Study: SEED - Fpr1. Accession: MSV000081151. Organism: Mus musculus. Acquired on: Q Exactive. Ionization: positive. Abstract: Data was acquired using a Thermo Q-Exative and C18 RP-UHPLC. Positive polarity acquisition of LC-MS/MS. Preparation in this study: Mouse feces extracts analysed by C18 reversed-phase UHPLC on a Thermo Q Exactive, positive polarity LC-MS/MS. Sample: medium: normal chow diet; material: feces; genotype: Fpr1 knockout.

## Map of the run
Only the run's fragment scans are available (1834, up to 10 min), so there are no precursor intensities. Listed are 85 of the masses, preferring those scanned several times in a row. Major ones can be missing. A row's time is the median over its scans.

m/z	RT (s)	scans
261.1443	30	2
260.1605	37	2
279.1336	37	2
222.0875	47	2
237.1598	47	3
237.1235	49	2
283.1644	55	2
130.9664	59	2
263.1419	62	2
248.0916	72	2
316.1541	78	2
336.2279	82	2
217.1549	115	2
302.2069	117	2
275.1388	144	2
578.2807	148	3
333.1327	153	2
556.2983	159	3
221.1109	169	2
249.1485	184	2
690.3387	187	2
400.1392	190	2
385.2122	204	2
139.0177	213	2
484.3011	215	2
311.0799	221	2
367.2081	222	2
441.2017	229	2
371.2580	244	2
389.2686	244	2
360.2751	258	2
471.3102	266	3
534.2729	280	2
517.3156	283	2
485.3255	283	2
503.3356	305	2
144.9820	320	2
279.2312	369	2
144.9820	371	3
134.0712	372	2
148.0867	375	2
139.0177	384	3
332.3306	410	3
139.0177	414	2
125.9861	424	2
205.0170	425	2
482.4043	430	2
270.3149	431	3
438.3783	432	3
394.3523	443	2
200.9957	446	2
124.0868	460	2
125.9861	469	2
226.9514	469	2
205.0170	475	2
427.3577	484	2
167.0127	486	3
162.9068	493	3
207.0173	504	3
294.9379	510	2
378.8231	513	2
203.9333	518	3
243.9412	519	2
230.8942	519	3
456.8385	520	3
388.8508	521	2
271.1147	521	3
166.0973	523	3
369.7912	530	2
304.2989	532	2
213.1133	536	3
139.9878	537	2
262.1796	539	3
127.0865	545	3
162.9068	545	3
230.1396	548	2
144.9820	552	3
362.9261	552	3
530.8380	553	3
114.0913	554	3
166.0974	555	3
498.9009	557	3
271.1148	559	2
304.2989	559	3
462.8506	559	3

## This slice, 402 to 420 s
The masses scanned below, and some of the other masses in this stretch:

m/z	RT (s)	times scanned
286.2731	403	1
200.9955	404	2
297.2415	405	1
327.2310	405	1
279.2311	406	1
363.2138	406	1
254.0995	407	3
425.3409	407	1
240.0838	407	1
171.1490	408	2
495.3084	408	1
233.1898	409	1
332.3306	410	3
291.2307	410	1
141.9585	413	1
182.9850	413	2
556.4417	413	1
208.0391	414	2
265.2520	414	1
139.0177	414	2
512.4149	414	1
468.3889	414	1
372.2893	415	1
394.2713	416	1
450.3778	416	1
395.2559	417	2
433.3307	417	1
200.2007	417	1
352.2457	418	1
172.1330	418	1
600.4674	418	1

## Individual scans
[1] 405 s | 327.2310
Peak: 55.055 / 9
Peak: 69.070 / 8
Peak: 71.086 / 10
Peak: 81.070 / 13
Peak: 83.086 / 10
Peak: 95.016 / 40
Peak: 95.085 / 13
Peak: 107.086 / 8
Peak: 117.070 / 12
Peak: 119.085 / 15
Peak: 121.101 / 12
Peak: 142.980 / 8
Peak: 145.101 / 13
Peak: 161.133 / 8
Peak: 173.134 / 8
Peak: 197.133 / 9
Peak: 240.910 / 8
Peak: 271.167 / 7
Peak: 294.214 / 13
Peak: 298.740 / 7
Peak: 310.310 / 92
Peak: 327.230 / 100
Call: Tentative composition C22H31O2+.

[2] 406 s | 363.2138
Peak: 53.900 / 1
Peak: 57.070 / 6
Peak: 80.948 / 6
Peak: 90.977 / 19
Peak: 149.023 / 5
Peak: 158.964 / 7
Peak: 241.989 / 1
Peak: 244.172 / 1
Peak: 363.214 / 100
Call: Tentative composition C19H32NaO5+. This ion alone may not settle the call.

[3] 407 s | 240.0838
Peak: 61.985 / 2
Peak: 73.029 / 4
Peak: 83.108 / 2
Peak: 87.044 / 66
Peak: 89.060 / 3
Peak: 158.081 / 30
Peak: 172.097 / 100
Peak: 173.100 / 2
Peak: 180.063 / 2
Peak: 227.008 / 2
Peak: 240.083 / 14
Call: Tentative composition C9H15NNaO5+. This ion alone may not settle the call.
Peaks: 73.029: C3H5O2+ loss of C6H10NNaO3; 87.044: C4H7O2+ loss of C5H8NNaO3; 158.081: C7H12NO3+ loss of C2H3NaO2; 172.097: C8H14NO3+ loss of CHNaO2; 240.083: C9H15NNaO5+ precursor

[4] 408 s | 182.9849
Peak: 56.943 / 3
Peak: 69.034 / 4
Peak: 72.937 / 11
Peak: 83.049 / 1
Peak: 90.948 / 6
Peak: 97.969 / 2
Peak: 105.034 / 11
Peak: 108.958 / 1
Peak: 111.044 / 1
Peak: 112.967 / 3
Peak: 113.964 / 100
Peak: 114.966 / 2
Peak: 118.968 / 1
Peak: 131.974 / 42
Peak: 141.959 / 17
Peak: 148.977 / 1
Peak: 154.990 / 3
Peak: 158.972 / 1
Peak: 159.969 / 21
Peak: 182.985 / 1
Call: Reads as inorganic or metal-containing ion.

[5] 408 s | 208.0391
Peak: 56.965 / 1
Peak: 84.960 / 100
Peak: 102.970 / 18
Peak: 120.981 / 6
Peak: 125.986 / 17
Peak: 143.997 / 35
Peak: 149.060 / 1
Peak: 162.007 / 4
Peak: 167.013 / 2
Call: Probably not a sample metabolite as such: calcium adduct ion, CaC7H10N3O2+.

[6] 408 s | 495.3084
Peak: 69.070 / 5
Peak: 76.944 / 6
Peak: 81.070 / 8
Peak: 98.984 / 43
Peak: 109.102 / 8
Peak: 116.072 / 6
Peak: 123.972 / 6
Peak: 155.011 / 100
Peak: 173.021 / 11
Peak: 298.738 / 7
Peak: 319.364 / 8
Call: Likely formula C24H47O8P ([M+H]+, ion C24H48O8P+). Class: Glycerophospholipids.
Peaks: 69.070: C5H9+; 81.070: C6H9+; 98.984: H4O4P+; 109.102: C8H13+; 155.011: C3H8O5P+; 173.021: C3H10O6P+

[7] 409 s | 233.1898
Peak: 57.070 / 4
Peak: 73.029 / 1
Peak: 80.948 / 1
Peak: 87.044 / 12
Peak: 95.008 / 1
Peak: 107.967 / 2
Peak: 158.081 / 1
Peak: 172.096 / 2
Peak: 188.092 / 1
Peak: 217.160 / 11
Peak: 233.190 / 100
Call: The ion is C16H25O+. This scan alone may not settle the call.

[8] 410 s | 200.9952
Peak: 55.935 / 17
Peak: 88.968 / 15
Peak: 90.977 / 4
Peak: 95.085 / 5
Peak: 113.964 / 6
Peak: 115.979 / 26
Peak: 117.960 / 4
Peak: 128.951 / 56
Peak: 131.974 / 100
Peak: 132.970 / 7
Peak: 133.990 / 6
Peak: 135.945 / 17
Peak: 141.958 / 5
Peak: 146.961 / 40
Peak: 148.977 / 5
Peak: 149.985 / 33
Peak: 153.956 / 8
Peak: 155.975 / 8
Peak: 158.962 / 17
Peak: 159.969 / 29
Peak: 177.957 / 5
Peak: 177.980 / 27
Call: Reads as inorganic or metal-containing ion.

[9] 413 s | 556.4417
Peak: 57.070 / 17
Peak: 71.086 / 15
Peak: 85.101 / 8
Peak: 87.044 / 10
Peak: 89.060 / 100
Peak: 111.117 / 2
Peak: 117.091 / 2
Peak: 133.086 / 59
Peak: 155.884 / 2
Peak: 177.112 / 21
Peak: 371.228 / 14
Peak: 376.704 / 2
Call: Likely Octaethylene glycol monododecyl ether, CCCCCCCCCCCCOCCOCCOCCOCCOCCOCCOCCOCCO or a close isomer (C28H58O9, [M+NH4]+).
Peaks: 57.070: C4H9+; 71.086: C5H11+; 85.101: C6H13+; 87.044: C4H7O2+; 89.060: C4H9O2+; 133.086: C6H13O3+; 177.112: C8H17O4+; 371.228: C16H35O9+ loss of C12H27N

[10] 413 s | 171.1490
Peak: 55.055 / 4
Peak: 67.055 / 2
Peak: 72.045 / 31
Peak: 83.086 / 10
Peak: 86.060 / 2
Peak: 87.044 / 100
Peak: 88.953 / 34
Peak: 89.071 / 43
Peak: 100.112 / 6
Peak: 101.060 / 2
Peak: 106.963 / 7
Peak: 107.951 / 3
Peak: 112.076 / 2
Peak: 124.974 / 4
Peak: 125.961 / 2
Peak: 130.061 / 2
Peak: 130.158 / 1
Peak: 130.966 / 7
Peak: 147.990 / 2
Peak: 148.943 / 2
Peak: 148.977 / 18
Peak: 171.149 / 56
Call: Likely formula C9H18N2O ([M+H]+, ion C9H19N2O+). Much of the strong signal is not assigned to this ion.

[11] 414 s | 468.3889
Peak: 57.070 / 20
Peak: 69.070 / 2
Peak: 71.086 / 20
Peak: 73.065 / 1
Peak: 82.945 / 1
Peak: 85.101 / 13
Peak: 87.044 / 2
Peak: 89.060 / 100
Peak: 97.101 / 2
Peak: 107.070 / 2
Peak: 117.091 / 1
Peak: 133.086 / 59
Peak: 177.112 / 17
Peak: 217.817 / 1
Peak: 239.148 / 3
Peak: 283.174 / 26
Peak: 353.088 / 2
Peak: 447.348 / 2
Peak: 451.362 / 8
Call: Tentatively Hexaethylene glycol monododecyl ether, CCCCCCCCCCCCOCCOCCOCCOCCOCCOCCO or a related isomer (C24H50O7, [M+NH4]+).
Peaks: 57.070: C4H9+; 71.086: C5H11+; 85.101: C6H13+; 283.174: C12H27O7+ loss of C12H27N; 451.362: C24H51O7+ loss of NH3

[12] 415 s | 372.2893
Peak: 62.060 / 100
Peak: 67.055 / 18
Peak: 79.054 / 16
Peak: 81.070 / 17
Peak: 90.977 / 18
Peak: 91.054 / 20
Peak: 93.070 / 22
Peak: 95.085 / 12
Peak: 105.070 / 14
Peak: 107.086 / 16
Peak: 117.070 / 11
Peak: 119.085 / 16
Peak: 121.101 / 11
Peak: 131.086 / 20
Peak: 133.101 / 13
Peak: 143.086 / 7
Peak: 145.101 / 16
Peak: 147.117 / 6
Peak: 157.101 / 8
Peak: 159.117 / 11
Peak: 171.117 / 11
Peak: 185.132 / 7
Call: Level 3: NAE 22:6 | C24H37NO2 | [M+H]+. The chain is known only by its carbons and double bonds.
Peaks: 62.060: C2H8NO+; 67.055: C5H7+; 79.054: C6H7+; 81.070: C6H9+; 91.054: C7H7+; 93.070: C7H9+; 95.085: C7H11+; 105.070: C8H9+; 107.086: C8H11+; 117.070: C9H9+; 119.085: C9H11+; 121.101: C9H13+; 131.086: C10H11+; 133.101: C10H13+; 143.086: C11H11+; 145.101: C11H13+; 147.117: C11H15+; 157.101: C12H13+; 159.117: C12H15+; 171.117: C13H15+; 185.132: C14H17+ loss of C10H21NO2

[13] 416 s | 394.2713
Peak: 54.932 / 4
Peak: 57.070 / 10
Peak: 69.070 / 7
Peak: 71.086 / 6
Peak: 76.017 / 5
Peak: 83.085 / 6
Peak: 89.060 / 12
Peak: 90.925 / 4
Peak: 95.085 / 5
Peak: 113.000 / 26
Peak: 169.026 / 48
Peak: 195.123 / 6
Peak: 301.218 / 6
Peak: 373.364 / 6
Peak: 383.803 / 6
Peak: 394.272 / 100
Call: Elutes with scan 12, and together they fit one molecule, C24H37NO2, as [M+H]+ there and [M+Na]+ here. Probably NAE 22:6, C24H37NO2, as [M+Na]+. This ion alone may not settle the call.
Peaks: 57.070: C4H9+; 69.070: C5H9+; 71.086: C5H11+; 83.085: C6H11+; 95.085: C7H11+; 169.026: C9H6NaO2+; 394.272: C24H37NNaO2+ precursor

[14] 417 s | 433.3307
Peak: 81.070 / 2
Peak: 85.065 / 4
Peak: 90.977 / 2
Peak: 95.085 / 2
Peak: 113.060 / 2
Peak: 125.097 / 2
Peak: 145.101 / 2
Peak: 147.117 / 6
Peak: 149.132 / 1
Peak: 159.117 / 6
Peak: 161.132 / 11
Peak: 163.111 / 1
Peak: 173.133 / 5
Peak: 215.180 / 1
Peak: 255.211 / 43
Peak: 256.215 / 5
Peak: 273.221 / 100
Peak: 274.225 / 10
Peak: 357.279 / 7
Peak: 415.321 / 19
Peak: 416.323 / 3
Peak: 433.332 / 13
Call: Tentatively Barbourgenin, CC1C2C(CC3C4CCC5CC(O)CCC5(C)C4CCC32C)OC12CCC(CO)CO2 or a related isomer (C27H44O4, [M+H]+).
Peaks: 85.065: C5H9O+; 147.117: C11H15+; 159.117: C12H15+; 161.132: C12H17+; 173.133: C13H17+; 255.211: C19H27+ loss of C8H18O4; 273.221: C19H29O+ loss of C8H16O3; 357.279: C24H37O2+ loss of C3H8O2; 415.321: C27H43O3+ loss of H2O; 433.332: C27H45O4+ precursor

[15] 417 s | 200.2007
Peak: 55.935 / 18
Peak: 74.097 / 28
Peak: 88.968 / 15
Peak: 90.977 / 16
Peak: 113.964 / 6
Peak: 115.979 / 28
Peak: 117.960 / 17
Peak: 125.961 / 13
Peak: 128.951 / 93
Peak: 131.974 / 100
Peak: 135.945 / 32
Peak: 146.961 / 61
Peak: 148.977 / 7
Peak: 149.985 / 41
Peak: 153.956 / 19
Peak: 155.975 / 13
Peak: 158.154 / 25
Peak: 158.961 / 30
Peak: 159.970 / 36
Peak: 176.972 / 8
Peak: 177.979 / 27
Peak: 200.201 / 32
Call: The ion is C12H26NO+. This scan alone may not settle the call. Much of the strong signal is not assigned to this ion.

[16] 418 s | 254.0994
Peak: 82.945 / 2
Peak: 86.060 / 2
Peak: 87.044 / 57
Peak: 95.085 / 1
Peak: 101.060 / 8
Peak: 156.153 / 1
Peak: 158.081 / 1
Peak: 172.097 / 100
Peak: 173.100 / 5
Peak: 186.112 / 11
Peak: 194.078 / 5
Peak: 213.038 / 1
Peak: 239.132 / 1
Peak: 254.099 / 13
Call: Tentatively 2-[acetyl(2-acetyloxyethyl)amino]ethyl acetate, CC(=O)OCCN(CCOC(C)=O)C(C)=O (C10H17NO5, [M+Na]+).
Peaks: 87.044: C4H7O2+ loss of C6H10NNaO3; 101.060: C5H9O2+ loss of C5H8NNaO3; 172.097: C8H14NO3+ loss of C2H3NaO2; 186.112: C9H16NO3+ loss of CHNaO2; 194.078: C8H13NNaO3+ loss of C2H4O2; 254.099: C10H17NNaO5+ precursor
Candidates for C10H17NO5 [M+Na]+, with the chance of each: 0.65 2-[acetyl(2-acetyloxyethyl)amino]ethyl acetate, CC(=O)OCCN(CCOC(C)=O)C(C)=O; 0.35 none of these

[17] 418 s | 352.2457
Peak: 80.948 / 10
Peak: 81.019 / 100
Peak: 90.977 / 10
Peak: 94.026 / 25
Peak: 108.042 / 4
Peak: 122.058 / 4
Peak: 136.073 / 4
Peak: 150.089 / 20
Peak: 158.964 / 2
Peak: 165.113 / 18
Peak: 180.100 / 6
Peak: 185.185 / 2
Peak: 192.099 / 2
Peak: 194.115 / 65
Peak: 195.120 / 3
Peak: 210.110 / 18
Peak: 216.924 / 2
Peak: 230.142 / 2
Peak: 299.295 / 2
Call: Likely formula C18H35NO4 ([M+Na]+, ion C18H35NNaO4+).
Peaks: 94.026: C3H5NNaO+; 150.089: C7H13NNaO+; 165.113: C7H17O4+ loss of C11H18NNa; 180.100: C8H15NNaO2+ loss of C10H20O2; 194.115: C9H17NNaO2+ loss of C9H18O2; 210.110: C9H17NNaO3+ loss of C9H18O
Candidates for C18H35NO4 [M+Na]+, with the chance of each: 0.19 CCCCCCCCC1OOC(CCCCCCCC(N)=O)O1 (in silico); 0.81 none of these

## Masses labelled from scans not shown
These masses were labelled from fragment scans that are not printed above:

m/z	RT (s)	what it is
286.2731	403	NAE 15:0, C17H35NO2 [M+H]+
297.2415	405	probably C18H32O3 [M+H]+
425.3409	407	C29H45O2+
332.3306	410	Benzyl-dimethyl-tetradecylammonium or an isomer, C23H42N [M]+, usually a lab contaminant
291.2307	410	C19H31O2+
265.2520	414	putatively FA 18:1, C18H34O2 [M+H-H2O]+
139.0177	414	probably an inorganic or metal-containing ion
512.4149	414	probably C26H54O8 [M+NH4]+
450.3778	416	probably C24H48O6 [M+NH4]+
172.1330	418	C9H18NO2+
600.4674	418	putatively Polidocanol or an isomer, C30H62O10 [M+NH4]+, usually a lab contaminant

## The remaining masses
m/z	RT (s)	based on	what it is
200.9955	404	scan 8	probably an inorganic or metal-containing ion
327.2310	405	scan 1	tentatively C22H31O2+
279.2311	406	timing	probably [M+H-H2O]+ of the molecule that gives 297.2415 (C18H32O3)
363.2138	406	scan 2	tentatively C19H32NaO5+
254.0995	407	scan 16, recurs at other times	tentatively 2-[acetyl(2-acetyloxyethyl)amino]ethyl acetate, C10H17NO5 [M+Na]+, usually a lab contaminant (perhaps background, or a peak's tail)
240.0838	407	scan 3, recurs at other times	tentatively C9H15NNaO5+ (perhaps background, or a peak's tail)
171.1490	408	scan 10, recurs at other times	probably C9H18N2O [M+H]+ (the spectrum may be mixed) (perhaps background, or a peak's tail)
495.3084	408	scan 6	probably C24H47O8P [M+H]+
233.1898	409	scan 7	probably C16H25O+
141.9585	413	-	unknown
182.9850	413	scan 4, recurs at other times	probably an inorganic or metal-containing ion (perhaps background, or a peak's tail)
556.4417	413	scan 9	likely Octaethylene glycol monododecyl ether or an isomer, C28H58O9 [M+NH4]+, usually a lab contaminant
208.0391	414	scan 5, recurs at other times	probably a calcium adduct ion (perhaps background, or a peak's tail)
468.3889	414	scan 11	tentatively Hexaethylene glycol monododecyl ether or an isomer, C24H50O7 [M+NH4]+, usually a lab contaminant
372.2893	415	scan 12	NAE 22:6, C24H37NO2 [M+H]+
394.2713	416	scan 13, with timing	probably [M+Na]+ of the molecule that gives 372.2893 (NAE 22:6)
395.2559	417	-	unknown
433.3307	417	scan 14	tentatively Barbourgenin or an isomer, C27H44O4 [M+H]+
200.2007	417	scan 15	probably C12H26NO+ (the spectrum may be mixed)
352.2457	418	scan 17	probably C18H35NO4 [M+Na]+

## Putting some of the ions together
- At 405 s, 2 masses probably come from one molecule, C18H32O3: 297.2415 [M+H]+ and 279.2311 [M+H-H2O]+.
- At 415 s, 2 masses probably come from one molecule, NAE 22:6 (C24H37NO2): 372.2893 [M+H]+ and 394.2713 [M+Na]+.